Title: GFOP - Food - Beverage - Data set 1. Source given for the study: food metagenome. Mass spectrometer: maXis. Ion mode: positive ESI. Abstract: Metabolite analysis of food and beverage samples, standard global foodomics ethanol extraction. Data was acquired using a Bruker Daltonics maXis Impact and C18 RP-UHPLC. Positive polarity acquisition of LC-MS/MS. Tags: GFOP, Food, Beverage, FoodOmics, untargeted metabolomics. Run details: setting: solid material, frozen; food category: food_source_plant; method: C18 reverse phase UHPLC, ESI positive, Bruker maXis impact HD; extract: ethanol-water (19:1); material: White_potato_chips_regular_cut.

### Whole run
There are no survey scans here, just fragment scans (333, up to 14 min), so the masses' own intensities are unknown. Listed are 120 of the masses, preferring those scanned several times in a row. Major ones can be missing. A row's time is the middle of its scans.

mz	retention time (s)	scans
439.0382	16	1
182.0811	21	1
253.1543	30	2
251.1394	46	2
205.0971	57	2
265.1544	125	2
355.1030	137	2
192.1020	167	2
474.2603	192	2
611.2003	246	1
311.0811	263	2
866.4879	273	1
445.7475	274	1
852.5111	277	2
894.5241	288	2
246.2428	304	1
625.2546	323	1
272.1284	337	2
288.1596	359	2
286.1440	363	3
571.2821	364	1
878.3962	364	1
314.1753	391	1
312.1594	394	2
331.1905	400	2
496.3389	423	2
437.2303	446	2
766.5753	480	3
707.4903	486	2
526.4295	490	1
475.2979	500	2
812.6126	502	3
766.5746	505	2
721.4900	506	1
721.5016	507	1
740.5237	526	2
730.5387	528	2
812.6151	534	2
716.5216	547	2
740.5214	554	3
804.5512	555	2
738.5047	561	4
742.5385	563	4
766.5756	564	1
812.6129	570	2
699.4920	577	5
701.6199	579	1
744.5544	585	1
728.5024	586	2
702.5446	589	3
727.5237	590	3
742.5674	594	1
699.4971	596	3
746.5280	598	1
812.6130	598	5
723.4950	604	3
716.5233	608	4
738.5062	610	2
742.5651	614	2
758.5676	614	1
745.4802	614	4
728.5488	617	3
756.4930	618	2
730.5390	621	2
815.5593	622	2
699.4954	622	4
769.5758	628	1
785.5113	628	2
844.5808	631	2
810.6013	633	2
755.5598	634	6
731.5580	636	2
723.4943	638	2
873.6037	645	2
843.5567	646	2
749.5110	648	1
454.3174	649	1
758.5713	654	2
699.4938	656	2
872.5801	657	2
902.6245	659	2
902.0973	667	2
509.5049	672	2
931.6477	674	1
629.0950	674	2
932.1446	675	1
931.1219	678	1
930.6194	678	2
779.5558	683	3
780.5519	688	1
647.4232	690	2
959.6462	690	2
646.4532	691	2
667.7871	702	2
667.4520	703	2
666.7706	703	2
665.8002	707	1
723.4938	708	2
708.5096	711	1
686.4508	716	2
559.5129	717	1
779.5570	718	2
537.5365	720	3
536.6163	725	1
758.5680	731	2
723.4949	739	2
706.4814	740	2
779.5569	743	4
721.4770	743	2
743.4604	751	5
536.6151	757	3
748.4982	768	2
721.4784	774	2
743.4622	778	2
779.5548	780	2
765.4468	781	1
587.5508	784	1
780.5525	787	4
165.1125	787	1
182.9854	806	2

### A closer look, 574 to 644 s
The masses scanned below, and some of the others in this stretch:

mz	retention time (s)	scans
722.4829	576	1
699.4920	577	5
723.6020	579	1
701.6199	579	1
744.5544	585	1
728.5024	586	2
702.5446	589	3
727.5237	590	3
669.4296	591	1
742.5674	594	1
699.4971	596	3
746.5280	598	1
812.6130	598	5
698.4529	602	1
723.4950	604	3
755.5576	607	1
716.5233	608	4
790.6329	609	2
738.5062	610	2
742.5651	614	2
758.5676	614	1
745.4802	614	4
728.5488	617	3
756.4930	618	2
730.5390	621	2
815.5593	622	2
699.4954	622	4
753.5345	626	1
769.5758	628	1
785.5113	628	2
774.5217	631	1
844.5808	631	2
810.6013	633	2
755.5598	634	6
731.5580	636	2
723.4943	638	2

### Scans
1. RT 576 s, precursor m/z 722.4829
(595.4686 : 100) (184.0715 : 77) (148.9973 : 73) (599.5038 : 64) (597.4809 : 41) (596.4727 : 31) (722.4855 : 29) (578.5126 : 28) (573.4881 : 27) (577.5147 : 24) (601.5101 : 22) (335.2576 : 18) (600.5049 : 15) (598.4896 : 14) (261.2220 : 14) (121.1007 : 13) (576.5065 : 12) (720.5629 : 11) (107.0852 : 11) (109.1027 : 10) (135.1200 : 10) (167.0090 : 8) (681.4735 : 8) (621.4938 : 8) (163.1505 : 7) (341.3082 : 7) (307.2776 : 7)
By mass alone: 121.1007 C9H13+, 107.0852 C8H11+.

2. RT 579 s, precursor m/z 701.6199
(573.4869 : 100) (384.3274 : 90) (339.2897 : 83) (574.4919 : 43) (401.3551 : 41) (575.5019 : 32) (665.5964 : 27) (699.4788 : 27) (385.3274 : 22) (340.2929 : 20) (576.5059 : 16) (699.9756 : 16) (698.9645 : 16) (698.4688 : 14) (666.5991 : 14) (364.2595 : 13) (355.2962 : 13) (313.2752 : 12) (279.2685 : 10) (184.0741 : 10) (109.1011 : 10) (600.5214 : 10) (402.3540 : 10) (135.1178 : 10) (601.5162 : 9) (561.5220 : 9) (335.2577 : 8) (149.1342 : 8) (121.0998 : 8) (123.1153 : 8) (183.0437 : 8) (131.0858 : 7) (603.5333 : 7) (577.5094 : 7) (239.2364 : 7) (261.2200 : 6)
Tentative composition C44H81N2O4+. (p = 0.52).
Structure candidates for C44H80N2O4 [M+H]+, most likely first: CCCCCCC(O)CCCCCCCCCCC(=O)NCc1cccc(CNC(=O)CCCCCCCCCCC(O)CCCCCC)c1 14%; CCCCCCC(O)CCCCCCCCCCC(=O)NCc1ccc(CNC(=O)CCCCCCCCCCC(O)CCCCCC)cc1 8%; something else 78%
Peaks: 109.1011 C8H13+; 131.0858 C10H11+; 183.0437 C12H7O2+; 239.2364 C16H31O+; 261.2200 C18H29O+; 279.2685 C19H35O+; 313.2752 C22H35N+•; 335.2577 C21H35O3+; 339.2897 C21H39O3+; 355.2962 C20H39N2O3+; 364.2595 C22H36O4+•; 384.3274 C26H42NO+; 561.5220 C37H69O3+; 573.4869 C37H65O4+; 575.5019 C37H67O4+; 601.5162 C39H69O4+; 603.5333 C39H71O4+ (C5H10N2 lost); 665.5964 C44H77N2O2+ (2 H2O lost)

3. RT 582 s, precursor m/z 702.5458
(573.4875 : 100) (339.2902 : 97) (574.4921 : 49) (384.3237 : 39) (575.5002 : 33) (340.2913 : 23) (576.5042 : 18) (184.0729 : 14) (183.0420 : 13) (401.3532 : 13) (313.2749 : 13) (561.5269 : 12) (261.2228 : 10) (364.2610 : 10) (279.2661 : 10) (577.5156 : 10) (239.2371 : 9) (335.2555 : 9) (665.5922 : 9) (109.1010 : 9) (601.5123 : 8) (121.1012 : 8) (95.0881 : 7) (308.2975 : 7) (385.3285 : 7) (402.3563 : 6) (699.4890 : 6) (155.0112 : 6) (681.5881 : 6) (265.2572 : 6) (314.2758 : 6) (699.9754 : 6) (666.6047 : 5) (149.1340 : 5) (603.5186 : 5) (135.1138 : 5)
The ion is C39H77NO7P+. (p = 0.99). Likely class: Glycerophospholipids.
Peaks: 109.1010 C8H13+; 121.1012 C9H13+; 155.0112 C3H8O5P+; 183.0420 C5H12O5P+; 184.0729 C5H15NO4P+; 239.2371 C16H31O+; 313.2749 C22H35N+•; 339.2902 C21H39O3+; 364.2610 C18H39NO4P+; 573.4875 C37H65O4+; 575.5002 C37H67O4+; 577.5156 C37H69O4+

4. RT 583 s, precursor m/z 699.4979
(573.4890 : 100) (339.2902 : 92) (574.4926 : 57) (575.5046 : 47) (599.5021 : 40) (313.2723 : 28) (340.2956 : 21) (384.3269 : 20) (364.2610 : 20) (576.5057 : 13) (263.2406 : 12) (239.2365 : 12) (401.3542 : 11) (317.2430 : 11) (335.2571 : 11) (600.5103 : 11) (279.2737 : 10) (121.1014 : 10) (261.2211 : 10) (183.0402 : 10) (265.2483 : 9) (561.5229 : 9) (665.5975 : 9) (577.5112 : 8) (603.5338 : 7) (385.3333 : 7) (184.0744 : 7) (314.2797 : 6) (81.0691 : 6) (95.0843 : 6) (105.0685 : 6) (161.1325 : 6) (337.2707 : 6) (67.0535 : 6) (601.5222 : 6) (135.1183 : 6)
Ion C39H72O8P+, likely [M+H]+ of C39H71O8P; structure open. (p = 0.85). Likely class: Glycerophospholipids.
Structure candidates for C39H71O8P [M+H]+, most likely first: CCC=CCC=CCC=CCCCCCCCC(=O)OC(COC(=O)CCCCCCCCCCCCCCC)COP(=O)(O)OCC 26%; CCC=CCC=CCC=CCCCCCCCCCC(=O)OC(COC(=O)CCCCCCCCCCCCC)COP(=O)(O)OCC 7%; CCC=CCC=CCC=CCCCCCCCC(=O)OCC(COP(=O)(O)OCC)OC(=O)CCCCCCCCCCCCCCC (in silico) 4%; something else 63%
Peaks: 67.0535 C5H7+; 81.0691 C6H9+; 121.1014 C9H13+; 161.1325 C12H17+; 239.2365 C16H31O+; 261.2211 C18H29O+; 313.2723 C19H37O3+; 335.2571 C21H35O3+; 339.2902 C21H39O3+; 364.2610 C22H36O4+•; 561.5229 C37H69O3+; 573.4890 C37H65O4+; 574.4926 C37H66O4+•; 575.5046 C37H67O4+; 599.5021 C39H67O4+; 600.5103 C39H68O4+•; 603.5338 C39H71O4+ (HO4P lost)

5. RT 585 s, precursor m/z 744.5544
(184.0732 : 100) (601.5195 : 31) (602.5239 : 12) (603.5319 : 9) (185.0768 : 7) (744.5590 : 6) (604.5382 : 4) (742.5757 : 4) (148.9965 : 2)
The ion is C41H79NO8P+. (p = 0.99). Likely class: Glycerophospholipids.
Peaks: 184.0732 C5H15NO4P+; 601.5195 C39H69O4+; 603.5319 C39H71O4+; 744.5590 C41H79NO8P+ (precursor)

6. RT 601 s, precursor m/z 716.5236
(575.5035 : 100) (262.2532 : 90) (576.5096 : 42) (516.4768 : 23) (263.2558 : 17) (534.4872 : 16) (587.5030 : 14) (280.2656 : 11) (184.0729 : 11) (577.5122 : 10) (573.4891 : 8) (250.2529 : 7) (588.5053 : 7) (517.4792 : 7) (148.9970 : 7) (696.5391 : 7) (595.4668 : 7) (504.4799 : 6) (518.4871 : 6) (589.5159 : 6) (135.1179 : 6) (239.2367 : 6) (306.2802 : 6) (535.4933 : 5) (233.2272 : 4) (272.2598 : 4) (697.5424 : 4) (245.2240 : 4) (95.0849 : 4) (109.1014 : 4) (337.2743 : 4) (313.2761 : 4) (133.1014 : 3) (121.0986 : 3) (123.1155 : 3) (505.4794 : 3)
The ion is C39H75NO8P+. (p = 0.93). Likely class: Glycerophospholipids.
Peaks: 95.0849 C7H11+; 184.0729 C5H15NO4P+; 233.2272 C17H29+; 239.2367 C16H31O+; 250.2529 C17H32N+; 262.2532 C18H32N+; 306.2802 C20H36NO+; 516.4768 C34H62NO2+; 534.4872 C34H64NO3+; 573.4891 C37H65O4+; 575.5035 C37H67O4+; 587.5030 C38H67O4+; 589.5159 C38H69O4+; 595.4668 C32H68O7P+

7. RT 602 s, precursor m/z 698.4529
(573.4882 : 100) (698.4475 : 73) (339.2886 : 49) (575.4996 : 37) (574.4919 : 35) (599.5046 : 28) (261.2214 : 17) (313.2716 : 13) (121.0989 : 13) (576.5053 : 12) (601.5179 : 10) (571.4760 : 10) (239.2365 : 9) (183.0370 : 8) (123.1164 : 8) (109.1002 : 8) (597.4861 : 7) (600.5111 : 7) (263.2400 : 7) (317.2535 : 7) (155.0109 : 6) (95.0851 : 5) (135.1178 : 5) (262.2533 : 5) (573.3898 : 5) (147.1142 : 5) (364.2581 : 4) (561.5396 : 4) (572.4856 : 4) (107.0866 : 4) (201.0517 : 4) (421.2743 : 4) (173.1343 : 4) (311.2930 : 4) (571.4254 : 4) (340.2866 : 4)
By mass alone: 123.1164 C9H15+, 95.0851 C7H11+.

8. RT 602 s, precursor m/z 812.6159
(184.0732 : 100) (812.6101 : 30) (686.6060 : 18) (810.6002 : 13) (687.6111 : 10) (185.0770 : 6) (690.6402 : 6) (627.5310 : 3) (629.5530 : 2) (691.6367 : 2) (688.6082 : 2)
Fragments are those of a phosphatidylcholine. Mass fits PC 38:3, C46H86NO8P, as [M+H]+.
Peaks: 184.0732 C5H15NO4P+; 686.6060 C44H80NO4+; 690.6402 C44H84NO4+; 812.6101 C46H87NO8P+ (precursor)

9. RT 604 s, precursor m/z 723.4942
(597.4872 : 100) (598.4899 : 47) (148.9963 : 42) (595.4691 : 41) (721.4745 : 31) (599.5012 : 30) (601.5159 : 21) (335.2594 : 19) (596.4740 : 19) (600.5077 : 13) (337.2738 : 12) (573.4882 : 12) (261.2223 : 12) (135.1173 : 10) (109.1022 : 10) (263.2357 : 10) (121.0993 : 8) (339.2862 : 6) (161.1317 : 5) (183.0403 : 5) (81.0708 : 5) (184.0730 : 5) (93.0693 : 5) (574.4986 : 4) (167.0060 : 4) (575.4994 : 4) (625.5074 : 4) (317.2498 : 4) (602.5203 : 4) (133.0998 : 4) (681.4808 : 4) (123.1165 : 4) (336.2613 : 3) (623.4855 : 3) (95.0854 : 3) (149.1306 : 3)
Tentatively CCCCCC=CCC=CCCCCCCCC(=O)OCC(COP(=O)(O)OCC)OC(=O)CCCCCCCCCCCCCCC or a related isomer (C39H73O8P, [M+Na]+). (p = 0.52). Likely class: Glycerophospholipids. Another ion of the same compound would help confirm this.
Peaks: 93.0693 C7H9+; 135.1173 C10H15+; 148.9963 C2H7NaO4P+; 161.1317 C12H17+; 261.2223 C18H29O+; 263.2357 C18H31O+; 337.2738 C21H37O3+; 339.2862 C19H40NaO3+; 573.4882 C37H65O4+; 575.4994 C35H68NaO4+; 599.5012 C37H68NaO4+; 601.5159 C37H70NaO4+

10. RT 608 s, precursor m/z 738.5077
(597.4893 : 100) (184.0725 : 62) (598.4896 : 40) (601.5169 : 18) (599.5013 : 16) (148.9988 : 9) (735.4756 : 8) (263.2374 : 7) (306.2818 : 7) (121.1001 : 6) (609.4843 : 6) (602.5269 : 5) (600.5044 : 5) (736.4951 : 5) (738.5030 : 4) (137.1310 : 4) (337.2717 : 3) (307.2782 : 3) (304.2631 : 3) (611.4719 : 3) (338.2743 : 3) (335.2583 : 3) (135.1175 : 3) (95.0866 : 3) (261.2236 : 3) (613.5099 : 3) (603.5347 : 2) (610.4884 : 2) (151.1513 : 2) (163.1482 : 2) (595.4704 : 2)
The ion is C41H73NO8P+. (p = 1.00). Likely class: Glycerophospholipids.
Peaks: 121.1001 C9H13+; 148.9988 C4H6O4P+; 184.0725 C5H15NO4P+; 263.2374 C18H31O+; 597.4893 C39H65O4+; 599.5013 C39H67O4+; 601.5169 C39H69O4+; 738.5030 C41H73NO8P+ (precursor)

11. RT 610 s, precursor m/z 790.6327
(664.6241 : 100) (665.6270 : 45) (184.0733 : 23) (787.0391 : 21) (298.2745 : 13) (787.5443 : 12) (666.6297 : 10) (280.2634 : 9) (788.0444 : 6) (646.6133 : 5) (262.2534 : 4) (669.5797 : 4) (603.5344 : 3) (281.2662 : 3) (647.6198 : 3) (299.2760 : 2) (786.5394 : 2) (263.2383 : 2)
The ion is C44H89NO8P+. A better scan would help confirm this. (p = 0.91).
Peaks: 184.0733 C5H15NO4P+; 280.2634 C18H34NO+; 298.2745 C18H36NO2+; 646.6133 C42H80NO3+; 664.6241 C42H82NO4+

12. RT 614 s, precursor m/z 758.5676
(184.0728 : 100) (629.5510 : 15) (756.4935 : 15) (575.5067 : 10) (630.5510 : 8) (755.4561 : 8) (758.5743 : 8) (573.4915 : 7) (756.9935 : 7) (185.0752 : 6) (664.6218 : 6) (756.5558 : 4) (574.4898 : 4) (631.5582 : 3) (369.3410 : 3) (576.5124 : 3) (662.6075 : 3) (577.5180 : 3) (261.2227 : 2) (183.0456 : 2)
Level 3: PC 34:2 | C42H80NO8P | [M+H]+. Sum composition; the individual chains are not resolved.
Peaks: 184.0728 C5H15NO4P+; 629.5510 C41H73O4+; 758.5743 C42H81NO8P+ (precursor)

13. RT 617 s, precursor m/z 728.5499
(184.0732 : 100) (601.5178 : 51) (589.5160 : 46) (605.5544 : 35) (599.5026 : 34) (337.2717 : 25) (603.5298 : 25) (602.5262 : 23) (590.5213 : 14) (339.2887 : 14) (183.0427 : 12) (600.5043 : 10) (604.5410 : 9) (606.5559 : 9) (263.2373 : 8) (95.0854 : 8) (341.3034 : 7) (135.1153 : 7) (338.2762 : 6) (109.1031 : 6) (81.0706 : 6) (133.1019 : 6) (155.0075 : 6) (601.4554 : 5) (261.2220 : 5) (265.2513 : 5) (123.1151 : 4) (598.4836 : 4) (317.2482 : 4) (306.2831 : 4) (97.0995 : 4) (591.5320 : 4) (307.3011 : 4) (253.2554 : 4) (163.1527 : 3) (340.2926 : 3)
A weak lead: PE O-36:4, C41H76NO7P, [M+H]+. The selected precursor is its M+2 isotope peak. (p = 0.56)

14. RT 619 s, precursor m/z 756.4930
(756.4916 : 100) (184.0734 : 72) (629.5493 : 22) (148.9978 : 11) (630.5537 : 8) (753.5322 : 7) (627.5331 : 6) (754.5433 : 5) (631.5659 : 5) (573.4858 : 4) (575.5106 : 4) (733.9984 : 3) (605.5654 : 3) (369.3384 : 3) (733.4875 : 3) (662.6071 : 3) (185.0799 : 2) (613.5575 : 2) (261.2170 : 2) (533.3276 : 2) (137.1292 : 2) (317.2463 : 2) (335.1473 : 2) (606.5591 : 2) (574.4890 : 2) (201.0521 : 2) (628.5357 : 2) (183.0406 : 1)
Probably PC 36:8, C44H72NO8P, as [M+H-H2O]+. A better scan would help confirm this. (p = 0.72).
Peaks: 184.0734 C5H15NO4P+; 573.4858 C37H65O4+; 627.5331 C41H71O4+; 756.4916 C44H71NO7P+ (precursor)

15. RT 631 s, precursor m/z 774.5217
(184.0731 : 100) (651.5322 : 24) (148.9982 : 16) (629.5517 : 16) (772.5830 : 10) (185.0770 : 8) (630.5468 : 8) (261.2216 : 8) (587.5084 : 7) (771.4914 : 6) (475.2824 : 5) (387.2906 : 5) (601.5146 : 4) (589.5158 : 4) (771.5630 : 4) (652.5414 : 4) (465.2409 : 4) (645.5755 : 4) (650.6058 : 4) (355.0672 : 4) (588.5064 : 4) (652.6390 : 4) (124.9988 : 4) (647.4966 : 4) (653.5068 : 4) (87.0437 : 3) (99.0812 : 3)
Tentative composition C39H78NNaO10P+. Another ion of the same compound would help confirm this. (p = 0.53).
Peaks: 148.9982 C2H7NaO4P+; 261.2216 C18H29O+; 387.2906 C25H39O3+; 475.2824 C24H44O7P+; 601.5146 C37H70NaO4+; 651.5322 C36H76O7P+; 652.5414 C37H76NNaO4P+

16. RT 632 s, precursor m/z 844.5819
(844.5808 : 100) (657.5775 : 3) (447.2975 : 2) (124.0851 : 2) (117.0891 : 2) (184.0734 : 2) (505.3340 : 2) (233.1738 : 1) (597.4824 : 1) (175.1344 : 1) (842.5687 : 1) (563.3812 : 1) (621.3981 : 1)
Tentative composition C49H83NO8P+. A better scan would help confirm this.

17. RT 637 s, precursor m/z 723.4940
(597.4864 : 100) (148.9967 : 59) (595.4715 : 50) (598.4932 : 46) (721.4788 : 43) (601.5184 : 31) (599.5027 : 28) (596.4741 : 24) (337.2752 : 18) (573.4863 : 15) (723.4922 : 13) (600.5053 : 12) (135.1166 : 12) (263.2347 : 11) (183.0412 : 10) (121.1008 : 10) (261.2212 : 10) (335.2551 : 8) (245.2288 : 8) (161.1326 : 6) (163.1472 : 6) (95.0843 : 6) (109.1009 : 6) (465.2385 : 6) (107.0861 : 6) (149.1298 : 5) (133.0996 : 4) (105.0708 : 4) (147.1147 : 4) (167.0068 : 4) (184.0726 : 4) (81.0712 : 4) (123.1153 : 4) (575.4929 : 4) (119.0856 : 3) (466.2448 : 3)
[M+Na]+ of C39H73O8P; probably 1-palmitoyl-2-linoleoyl-glycero-3-phosphoethanol, CCCCCC=CCC=CCCCCCCCC(=O)OC(COC(=O)CCCCCCCCCCCCCCC)COP(=O)(O)OCC or a near isomer. A better scan would help confirm this. (p = 0.70).
Structure candidates for C39H73O8P [M+Na]+, most likely first: 1-palmitoyl-2-linoleoyl-glycero-3-phosphoethanol, CCCCCC=CCC=CCCCCCCCC(=O)OC(COC(=O)CCCCCCCCCCCCCCC)COP(=O)(O)OCC 12%; CCCCCC=CCC=CCCCCCCCC(=O)OC(COC(=O)C(C)CCCCCCCCCCCCC)COP(=O)(O)OCC 9%; CCCCC=CCC=CCCCCCCCC(=O)OC(COC(=O)CCCCCCCCCCCCCCCC)COP(=O)(O)OCC 6%; CCCC=CCC=CCCCCCCCC(=O)OC(COC(=O)CCCCCCCCCCCCCCCCC)COP(=O)(O)OCC 4%; something else 69%
Peaks: 107.0861 C8H11+; 109.1009 C8H13+; 121.1008 C9H13+; 135.1166 C10H15+; 148.9967 C2H7NaO4P+; 161.1326 C12H17+; 163.1472 C12H19+; 167.0068 C2H9NaO5P+; 261.2212 C18H29O+; 263.2347 C16H32NaO+; 335.2551 C19H36NaO3+; 465.2385 C23H39NaO6P+; 598.4932 C37H67NaO4+•; 599.5027 C37H68NaO4+; 601.5184 C37H70NaO4+; 723.4922 C39H73NaO8P+ (precursor)

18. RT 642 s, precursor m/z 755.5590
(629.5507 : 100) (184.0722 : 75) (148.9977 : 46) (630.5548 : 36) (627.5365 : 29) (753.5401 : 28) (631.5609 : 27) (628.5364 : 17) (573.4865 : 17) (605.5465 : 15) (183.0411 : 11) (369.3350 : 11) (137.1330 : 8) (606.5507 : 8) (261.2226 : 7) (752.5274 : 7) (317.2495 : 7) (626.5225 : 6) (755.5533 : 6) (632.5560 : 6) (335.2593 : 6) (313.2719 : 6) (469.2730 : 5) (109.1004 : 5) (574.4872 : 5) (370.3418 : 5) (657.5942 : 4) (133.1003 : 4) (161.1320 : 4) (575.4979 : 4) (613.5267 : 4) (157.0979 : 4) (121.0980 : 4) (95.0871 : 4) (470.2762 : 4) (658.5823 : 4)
By mass alone: 137.1330 C10H17+, 109.1004 C8H13+.

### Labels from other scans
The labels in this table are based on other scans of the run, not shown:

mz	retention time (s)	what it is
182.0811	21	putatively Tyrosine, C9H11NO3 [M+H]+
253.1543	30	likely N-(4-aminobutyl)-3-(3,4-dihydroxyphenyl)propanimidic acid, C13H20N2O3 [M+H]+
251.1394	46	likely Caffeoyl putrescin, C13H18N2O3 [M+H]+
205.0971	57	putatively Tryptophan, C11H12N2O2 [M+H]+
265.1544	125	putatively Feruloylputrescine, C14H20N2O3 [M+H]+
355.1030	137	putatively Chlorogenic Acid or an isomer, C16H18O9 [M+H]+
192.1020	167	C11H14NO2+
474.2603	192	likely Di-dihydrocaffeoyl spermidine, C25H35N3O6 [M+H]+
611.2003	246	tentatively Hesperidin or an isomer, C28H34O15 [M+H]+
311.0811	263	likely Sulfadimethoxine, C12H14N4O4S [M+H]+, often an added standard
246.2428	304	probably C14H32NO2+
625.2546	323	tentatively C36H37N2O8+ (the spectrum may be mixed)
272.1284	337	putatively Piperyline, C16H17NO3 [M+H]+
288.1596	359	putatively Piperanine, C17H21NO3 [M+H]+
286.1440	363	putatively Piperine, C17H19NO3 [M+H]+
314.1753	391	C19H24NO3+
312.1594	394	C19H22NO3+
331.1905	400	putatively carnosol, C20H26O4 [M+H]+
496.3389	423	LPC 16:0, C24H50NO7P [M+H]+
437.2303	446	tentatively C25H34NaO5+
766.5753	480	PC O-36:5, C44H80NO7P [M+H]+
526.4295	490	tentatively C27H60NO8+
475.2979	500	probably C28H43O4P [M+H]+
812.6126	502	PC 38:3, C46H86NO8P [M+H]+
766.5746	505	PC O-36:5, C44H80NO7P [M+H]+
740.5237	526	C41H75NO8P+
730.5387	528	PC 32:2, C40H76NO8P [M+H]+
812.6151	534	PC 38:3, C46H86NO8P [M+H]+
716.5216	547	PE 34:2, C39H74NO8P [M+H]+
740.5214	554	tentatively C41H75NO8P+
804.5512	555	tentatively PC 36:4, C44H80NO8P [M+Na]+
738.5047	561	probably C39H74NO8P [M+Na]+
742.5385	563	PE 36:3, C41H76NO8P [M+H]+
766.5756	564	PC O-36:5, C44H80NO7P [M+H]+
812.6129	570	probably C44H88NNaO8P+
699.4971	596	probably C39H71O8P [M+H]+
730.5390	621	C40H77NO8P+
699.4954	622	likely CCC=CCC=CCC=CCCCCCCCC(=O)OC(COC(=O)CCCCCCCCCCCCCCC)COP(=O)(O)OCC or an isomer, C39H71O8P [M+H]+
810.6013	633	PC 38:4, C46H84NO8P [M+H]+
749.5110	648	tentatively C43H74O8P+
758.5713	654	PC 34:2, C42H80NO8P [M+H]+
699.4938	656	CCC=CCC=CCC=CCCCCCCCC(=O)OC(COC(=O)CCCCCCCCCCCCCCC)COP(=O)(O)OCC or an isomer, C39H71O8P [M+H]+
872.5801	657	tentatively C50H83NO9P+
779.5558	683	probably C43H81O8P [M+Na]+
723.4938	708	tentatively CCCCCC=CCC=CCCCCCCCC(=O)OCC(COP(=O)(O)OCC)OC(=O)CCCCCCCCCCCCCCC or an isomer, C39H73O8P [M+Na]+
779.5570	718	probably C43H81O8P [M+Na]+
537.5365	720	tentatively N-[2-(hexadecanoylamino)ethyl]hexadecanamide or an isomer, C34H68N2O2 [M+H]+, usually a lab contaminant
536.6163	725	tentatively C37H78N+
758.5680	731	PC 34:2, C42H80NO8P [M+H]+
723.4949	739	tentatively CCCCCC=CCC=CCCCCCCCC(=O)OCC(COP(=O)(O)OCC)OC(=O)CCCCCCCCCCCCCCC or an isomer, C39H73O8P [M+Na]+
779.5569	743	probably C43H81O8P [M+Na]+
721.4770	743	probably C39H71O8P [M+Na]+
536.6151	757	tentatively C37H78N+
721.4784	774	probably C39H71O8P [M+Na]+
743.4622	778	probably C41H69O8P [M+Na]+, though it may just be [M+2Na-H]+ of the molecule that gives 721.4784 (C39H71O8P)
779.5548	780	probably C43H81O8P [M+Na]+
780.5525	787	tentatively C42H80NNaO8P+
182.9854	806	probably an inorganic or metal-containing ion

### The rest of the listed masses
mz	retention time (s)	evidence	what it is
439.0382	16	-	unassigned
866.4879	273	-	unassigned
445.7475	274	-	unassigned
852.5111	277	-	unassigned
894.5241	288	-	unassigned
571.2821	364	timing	probably [2M+H]+ of the molecule that gives 286.1440 (putatively Piperine)
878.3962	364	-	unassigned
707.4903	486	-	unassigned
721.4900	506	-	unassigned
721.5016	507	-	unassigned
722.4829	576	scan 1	unassigned
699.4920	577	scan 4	probably C39H71O8P [M+H]+
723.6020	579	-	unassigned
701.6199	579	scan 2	tentatively C44H81N2O4+
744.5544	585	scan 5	C41H79NO8P+
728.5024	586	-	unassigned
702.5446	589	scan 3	C39H77NO7P+
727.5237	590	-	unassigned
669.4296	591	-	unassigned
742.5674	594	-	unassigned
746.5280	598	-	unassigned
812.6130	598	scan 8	PC 38:3, C46H86NO8P [M+H]+
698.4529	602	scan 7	unassigned
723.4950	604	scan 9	tentatively CCCCCC=CCC=CCCCCCCCC(=O)OCC(COP(=O)(O)OCC)OC(=O)CCCCCCCCCCCCCCC or an isomer, C39H73O8P [M+Na]+
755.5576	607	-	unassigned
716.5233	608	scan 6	C39H75NO8P+
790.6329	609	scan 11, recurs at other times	probably C44H89NO8P+ (perhaps background, or a peak's tail)
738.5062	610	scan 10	C41H73NO8P+
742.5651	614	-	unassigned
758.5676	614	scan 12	PC 34:2, C42H80NO8P [M+H]+
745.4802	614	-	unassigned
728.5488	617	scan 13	perhaps an isotope peak of C41H77NO7P+
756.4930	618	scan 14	likely PC 36:8, C44H72NO8P [M+H-H2O]+
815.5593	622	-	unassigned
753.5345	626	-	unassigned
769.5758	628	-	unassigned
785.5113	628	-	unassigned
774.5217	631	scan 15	tentatively C39H78NNaO10P+
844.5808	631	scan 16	tentatively C49H83NO8P+
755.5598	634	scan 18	unassigned
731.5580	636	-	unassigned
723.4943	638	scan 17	likely 1-palmitoyl-2-linoleoyl-glycero-3-phosphoethanol or an isomer, C39H73O8P [M+Na]+
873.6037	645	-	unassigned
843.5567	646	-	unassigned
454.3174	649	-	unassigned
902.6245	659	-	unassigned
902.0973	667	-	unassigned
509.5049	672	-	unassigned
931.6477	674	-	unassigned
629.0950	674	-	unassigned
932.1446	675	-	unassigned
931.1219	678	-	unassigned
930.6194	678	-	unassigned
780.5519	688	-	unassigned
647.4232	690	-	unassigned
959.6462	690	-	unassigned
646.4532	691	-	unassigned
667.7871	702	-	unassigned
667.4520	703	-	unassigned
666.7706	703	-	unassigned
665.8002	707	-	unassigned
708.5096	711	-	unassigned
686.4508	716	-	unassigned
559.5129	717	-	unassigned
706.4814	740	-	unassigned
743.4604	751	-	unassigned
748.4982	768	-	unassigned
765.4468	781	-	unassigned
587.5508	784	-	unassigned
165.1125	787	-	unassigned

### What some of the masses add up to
- At 363 s, 2 masses probably come from one molecule, putatively Piperine (C17H19NO3): 286.1440 [M+H]+ and 571.2821 [2M+H]+.